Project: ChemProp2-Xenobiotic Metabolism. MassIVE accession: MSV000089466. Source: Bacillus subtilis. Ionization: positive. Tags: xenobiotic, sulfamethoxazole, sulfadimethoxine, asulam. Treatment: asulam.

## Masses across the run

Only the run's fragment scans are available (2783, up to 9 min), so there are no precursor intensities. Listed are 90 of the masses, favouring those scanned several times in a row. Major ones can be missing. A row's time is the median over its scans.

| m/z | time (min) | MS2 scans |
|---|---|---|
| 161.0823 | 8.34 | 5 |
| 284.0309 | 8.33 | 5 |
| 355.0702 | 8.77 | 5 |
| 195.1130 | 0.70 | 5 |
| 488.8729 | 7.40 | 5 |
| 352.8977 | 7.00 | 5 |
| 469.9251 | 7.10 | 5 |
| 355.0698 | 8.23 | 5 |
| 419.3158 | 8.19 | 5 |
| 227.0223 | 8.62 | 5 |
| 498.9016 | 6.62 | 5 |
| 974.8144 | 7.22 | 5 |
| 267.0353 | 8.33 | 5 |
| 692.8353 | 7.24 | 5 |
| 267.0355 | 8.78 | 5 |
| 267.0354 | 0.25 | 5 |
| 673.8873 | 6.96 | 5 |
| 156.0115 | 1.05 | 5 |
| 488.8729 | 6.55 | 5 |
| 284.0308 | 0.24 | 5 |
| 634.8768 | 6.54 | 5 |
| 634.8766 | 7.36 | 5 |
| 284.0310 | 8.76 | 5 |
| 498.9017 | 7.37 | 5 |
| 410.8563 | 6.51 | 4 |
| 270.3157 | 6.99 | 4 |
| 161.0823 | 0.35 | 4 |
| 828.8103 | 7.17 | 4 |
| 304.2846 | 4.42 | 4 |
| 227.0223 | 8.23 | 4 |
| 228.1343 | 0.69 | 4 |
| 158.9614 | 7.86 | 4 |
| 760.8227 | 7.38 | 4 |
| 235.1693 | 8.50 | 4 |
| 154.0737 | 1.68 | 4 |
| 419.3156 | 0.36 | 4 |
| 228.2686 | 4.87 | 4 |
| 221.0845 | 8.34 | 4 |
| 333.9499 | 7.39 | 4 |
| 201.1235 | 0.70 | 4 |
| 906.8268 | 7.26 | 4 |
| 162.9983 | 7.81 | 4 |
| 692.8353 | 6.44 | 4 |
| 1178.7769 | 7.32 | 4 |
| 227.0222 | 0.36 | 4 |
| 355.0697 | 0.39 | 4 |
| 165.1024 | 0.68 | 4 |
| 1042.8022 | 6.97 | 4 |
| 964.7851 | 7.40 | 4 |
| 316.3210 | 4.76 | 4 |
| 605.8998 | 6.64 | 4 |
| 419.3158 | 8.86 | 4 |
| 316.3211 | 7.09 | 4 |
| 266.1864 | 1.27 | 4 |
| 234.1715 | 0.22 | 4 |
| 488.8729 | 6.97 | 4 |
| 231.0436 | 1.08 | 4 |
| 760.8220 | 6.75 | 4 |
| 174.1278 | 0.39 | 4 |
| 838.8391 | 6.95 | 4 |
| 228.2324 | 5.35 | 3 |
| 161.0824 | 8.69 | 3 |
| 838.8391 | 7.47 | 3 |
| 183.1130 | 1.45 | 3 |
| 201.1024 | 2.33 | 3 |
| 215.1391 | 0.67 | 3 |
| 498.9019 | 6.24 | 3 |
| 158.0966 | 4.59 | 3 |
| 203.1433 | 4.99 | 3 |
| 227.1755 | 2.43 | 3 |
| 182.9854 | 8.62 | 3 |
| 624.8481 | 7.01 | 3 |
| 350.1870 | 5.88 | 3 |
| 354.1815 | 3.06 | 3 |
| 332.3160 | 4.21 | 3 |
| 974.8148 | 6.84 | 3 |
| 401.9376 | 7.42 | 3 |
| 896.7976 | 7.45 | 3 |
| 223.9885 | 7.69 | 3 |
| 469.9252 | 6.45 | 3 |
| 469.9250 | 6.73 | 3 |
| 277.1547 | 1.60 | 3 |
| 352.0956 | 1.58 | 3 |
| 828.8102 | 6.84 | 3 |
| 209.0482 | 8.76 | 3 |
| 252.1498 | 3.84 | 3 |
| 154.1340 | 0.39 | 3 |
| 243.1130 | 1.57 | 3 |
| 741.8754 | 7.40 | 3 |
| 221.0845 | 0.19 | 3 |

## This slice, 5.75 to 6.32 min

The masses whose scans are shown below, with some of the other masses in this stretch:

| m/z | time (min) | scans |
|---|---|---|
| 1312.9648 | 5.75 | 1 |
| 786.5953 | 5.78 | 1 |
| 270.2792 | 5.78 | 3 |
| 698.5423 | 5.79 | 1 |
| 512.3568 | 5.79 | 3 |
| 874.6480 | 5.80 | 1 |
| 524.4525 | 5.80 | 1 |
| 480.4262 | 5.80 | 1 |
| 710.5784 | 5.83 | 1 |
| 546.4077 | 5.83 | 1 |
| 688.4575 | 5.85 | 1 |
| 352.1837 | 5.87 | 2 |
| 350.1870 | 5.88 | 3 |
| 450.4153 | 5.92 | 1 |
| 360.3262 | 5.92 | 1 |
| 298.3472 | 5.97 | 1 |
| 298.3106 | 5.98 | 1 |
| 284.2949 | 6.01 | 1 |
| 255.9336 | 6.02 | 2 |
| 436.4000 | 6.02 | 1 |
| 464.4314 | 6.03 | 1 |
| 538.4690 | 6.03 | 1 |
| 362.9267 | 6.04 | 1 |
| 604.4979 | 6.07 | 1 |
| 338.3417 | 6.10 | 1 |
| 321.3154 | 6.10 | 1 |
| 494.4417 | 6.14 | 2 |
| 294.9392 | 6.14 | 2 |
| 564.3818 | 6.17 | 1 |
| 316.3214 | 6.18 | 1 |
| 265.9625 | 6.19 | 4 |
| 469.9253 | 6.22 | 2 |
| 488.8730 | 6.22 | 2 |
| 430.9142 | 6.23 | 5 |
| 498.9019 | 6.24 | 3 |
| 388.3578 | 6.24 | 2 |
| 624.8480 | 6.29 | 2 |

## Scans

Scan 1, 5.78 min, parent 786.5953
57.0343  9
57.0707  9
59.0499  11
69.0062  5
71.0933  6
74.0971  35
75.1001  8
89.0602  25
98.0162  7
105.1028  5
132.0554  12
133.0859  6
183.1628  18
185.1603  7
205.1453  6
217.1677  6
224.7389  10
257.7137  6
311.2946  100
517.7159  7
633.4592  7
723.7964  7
Best ion formula, uncertain: C40H84NO13+. Estimated probability 0.86.
Peak assignments:
- 57.0343: C3H5O+
- 57.0707: C4H9+
- 59.0499: C3H7O+
- 89.0602: C4H9O2+
- 133.0859: C6H13O3+
- 311.2946: C20H39O2+

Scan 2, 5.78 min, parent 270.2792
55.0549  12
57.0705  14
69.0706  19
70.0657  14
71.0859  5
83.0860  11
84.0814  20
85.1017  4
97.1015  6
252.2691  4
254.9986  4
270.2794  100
Composition C17H36NO+; not identified further. Estimated probability 1.00.
Peak assignments:
- 55.0549: C4H7+
- 57.0705: C4H9+
- 69.0706: C5H9+
- 70.0657: C4H8N+
- 71.0859: C5H11+
- 83.0860: C6H11+
- 84.0814: C5H10N+
- 85.1017: C6H13+
- 97.1015: C7H13+
- 252.2691: C17H34N+ loss of H2O
- 270.2794: C17H36NO+ precursor

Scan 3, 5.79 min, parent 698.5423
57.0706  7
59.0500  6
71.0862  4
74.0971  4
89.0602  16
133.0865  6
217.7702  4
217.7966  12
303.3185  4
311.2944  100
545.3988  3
[M+NH4]+ of C36H72O11; probably CCCCCCCCCCCCCCCCCC(=O)OCCOCCOCCOCCOCCOCCOCCOCCOCCO or a near isomer. Estimated probability 0.71. Class: Fatty Acyls.
Peak assignments:
- 57.0706: C4H9+
- 59.0500: C3H7O+
- 71.0862: C5H11+
- 89.0602: C4H9O2+
- 133.0865: C6H13O3+
- 311.2944: C20H39O2+

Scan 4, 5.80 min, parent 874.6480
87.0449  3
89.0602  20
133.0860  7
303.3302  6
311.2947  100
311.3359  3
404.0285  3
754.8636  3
Ion C44H92NO15+, likely [M+NH4]+ of C44H88O15; structure open. Estimated probability 0.86.
Possible structures for C44H88O15 [M+NH4]+ (probability):
- CCCCCCCCCCCCCCCCCC(=O)OCCOCCOCCOCCOCCOCCOCCOCCOCCOCCOCCOCCOCCO (in silico), p=0.22
- other, p=0.78
Peak assignments:
- 89.0602: C4H9O2+
- 133.0860: C6H13O3+
- 311.2947: C20H39O2+

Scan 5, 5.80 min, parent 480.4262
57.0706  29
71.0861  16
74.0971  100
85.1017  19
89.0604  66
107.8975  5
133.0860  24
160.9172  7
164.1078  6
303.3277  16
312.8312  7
Composition C26H58NO6+; not identified further. Estimated probability 0.98. Class: Organooxygen compounds.
Peak assignments:
- 57.0706: C4H9+
- 71.0861: C5H11+
- 85.1017: C6H13+
- 164.1078: C10H14NO+

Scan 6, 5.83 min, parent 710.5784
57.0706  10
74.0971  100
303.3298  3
Best ion formula, uncertain: C38H80NO10+. Estimated probability 0.70.
Peak assignments:
- 57.0706: C4H9+

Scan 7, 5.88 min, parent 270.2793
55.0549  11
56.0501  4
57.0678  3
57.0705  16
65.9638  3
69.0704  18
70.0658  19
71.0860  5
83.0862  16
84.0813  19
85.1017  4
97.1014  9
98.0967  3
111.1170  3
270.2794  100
Composition C17H36NO+; not identified further. Estimated probability 1.00.
Peak assignments:
- 55.0549: C4H7+
- 56.0501: C3H6N+
- 57.0705: C4H9+
- 69.0704: C5H9+
- 70.0658: C4H8N+
- 71.0860: C5H11+
- 83.0862: C6H11+
- 84.0813: C5H10N+
- 85.1017: C6H13+
- 97.1014: C7H13+
- 98.0967: C6H12N+
- 111.1170: C8H15+
- 270.2794: C17H36NO+ precursor

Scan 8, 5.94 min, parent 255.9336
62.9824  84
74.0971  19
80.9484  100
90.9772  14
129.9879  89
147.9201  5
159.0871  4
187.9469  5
Likely inorganic or metal-containing ion. Estimated probability 0.80.

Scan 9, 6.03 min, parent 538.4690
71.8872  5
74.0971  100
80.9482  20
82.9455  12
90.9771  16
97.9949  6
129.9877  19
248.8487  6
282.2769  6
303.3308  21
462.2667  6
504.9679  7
Best ion formula, uncertain: C29H64NO7+. This scan alone may not settle the call. Estimated probability 0.62.

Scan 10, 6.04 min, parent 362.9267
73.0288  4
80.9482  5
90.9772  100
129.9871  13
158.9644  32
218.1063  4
Likely salt cluster ion. Estimated probability 0.94.

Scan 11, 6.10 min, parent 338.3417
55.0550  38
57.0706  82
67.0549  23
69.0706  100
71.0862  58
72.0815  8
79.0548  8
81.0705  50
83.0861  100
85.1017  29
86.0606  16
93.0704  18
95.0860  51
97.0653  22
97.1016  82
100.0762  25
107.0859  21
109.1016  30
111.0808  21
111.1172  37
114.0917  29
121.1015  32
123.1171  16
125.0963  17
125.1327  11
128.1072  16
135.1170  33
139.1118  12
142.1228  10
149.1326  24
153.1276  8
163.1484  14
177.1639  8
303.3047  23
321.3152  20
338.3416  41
Ion C22H44NO+, likely [M+H]+ of C22H43NO; structure open. Estimated probability 0.94. Class: Fatty Acyls.
Peak assignments:
- 55.0550: C4H7+
- 57.0706: C4H9+
- 67.0549: C5H7+
- 69.0706: C5H9+
- 71.0862: C5H11+
- 72.0815: C4H10N+
- 79.0548: C6H7+
- 81.0705: C6H9+
- 83.0861: C6H11+
- 85.1017: C6H13+
- 86.0606: C4H8NO+
- 93.0704: C7H9+
- 95.0860: C7H11+
- 97.0653: C6H9O+
- 97.1016: C7H13+
- 100.0762: C5H10NO+
- 107.0859: C8H11+
- 109.1016: C8H13+
- 111.0808: C7H11O+
- 111.1172: C8H15+
- 114.0917: C6H12NO+
- 121.1015: C9H13+
- 123.1171: C9H15+
- 125.0963: C8H13O+
- 125.1327: C9H17+
- 128.1072: C7H14NO+
- 135.1170: C10H15+
- 139.1118: C9H15O+
- 142.1228: C8H16NO+
- 149.1326: C11H17+
- 153.1276: C10H17O+
- 163.1484: C12H19+
- 177.1639: C13H21+
- 303.3047: C22H39+ loss of H2O + NH3
- 321.3152: C22H41O+ loss of NH3
- 338.3416: C22H44NO+ precursor

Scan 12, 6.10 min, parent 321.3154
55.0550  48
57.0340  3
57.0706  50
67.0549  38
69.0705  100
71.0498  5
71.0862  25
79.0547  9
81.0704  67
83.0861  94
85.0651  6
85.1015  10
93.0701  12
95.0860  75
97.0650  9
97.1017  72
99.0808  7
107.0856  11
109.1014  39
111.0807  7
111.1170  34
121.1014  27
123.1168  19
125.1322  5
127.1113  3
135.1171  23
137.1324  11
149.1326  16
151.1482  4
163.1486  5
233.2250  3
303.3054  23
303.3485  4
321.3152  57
Elutes with scan 11, and together they fit one molecule, C22H43NO, as [M+H]+ there and [M+H-NH3]+ here. That would make the ion C22H41O+.
Peak assignments:
- 55.0550: C4H7+
- 57.0706: C4H9+
- 67.0549: C5H7+
- 69.0705: C5H9+
- 71.0498: C4H7O+
- 71.0862: C5H11+
- 79.0547: C6H7+
- 81.0704: C6H9+
- 83.0861: C6H11+
- 85.0651: C5H9O+
- 85.1015: C6H13+
- 93.0701: C7H9+
- 95.0860: C7H11+
- 97.0650: C6H9O+
- 97.1017: C7H13+
- 99.0808: C6H11O+
- 107.0856: C8H11+
- 109.1014: C8H13+
- 111.0807: C7H11O+
- 111.1170: C8H15+
- 121.1014: C9H13+
- 123.1168: C9H15+
- 125.1322: C9H17+
- 135.1171: C10H15+
- 137.1324: C10H17+
- 149.1326: C11H17+
- 151.1482: C11H19+
- 163.1486: C12H19+
- 303.3054: C22H39+ loss of H2O
- 321.3152: C22H41O+ precursor

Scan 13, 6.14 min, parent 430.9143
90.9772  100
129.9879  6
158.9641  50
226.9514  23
Likely salt cluster ion. Estimated probability 0.84.

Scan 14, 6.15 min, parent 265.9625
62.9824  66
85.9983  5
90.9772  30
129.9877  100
Likely inorganic or metal-containing ion. Estimated probability 0.80.

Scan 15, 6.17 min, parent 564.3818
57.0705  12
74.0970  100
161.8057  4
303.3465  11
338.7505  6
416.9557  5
Fragments with one fitting formula: 74.0970 C4H12N+. Ranked ion formulas (unconfirmed): C32H55NO5P+, score 0.11.

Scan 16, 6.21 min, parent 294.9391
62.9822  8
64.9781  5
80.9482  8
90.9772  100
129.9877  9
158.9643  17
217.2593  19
Likely salt cluster ion. Estimated probability 0.80.

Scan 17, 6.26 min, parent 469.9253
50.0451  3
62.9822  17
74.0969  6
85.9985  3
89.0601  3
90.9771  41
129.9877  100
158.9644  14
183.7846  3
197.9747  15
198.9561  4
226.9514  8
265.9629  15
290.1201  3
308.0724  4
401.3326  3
Likely inorganic or metal-containing ion. Estimated probability 0.80.

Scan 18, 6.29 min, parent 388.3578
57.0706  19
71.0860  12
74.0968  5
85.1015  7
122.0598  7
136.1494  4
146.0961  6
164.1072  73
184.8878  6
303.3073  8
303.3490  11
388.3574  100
Ion C26H46NO+, likely [M+H]+ of C26H45NO; structure open. Estimated probability 0.73.
Peak assignments:
- 57.0706: C4H9+
- 71.0860: C5H11+
- 74.0968: C4H12N+
- 85.1015: C6H13+
- 122.0598: C7H8NO+
- 146.0961: C10H12N+
- 164.1072: C10H14NO+
- 388.3574: C26H46NO+ precursor

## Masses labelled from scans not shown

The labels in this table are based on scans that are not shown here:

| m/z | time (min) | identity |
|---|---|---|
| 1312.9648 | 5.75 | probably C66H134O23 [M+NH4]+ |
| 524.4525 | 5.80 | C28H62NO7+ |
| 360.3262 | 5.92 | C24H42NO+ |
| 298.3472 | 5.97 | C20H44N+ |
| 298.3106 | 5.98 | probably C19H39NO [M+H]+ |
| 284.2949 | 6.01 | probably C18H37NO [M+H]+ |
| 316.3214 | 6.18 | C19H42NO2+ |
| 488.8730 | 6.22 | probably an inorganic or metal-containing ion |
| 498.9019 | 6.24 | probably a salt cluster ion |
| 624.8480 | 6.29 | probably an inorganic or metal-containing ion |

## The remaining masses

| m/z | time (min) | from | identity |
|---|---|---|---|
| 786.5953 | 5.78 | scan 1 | tentatively C40H84NO13+ |
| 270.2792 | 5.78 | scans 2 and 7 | C17H36NO+ |
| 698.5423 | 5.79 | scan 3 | likely CCCCCCCCCCCCCCCCCC(=O)OCCOCCOCCOCCOCCOCCOCCOCCOCCO or an isomer, C36H72O11 [M+NH4]+, usually a lab contaminant |
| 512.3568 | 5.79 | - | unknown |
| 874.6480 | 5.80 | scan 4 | probably C44H88O15 [M+NH4]+ |
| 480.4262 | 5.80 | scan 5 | C26H58NO6+ |
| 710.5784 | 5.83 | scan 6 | tentatively C38H80NO10+ |
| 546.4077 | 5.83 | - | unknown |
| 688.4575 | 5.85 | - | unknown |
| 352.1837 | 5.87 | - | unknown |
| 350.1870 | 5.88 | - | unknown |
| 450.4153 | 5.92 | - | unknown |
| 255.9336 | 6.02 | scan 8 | probably an inorganic or metal-containing ion |
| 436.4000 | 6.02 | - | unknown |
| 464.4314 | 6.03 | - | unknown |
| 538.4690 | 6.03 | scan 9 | tentatively C29H64NO7+ |
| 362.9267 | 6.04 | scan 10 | probably a salt cluster ion |
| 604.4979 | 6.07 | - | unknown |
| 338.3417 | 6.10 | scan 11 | probably C22H43NO [M+H]+ |
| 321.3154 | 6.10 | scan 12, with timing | probably [M+H-NH3]+ of the molecule that gives 338.3417 (C22H43NO) |
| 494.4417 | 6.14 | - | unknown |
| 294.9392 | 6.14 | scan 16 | probably a salt cluster ion |
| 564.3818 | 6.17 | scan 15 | unknown |
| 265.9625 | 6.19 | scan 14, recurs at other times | probably an inorganic or metal-containing ion (perhaps background, or a peak's tail) |
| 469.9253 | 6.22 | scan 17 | probably an inorganic or metal-containing ion |
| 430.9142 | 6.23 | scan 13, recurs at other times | probably a salt cluster ion (perhaps background, or a peak's tail) |
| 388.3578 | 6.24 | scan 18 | probably C26H45NO [M+H]+ |

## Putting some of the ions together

- At 6.10 min, 2 masses probably come from one molecule, C22H43NO: 338.3417 [M+H]+ and 321.3154 [M+H-NH3]+.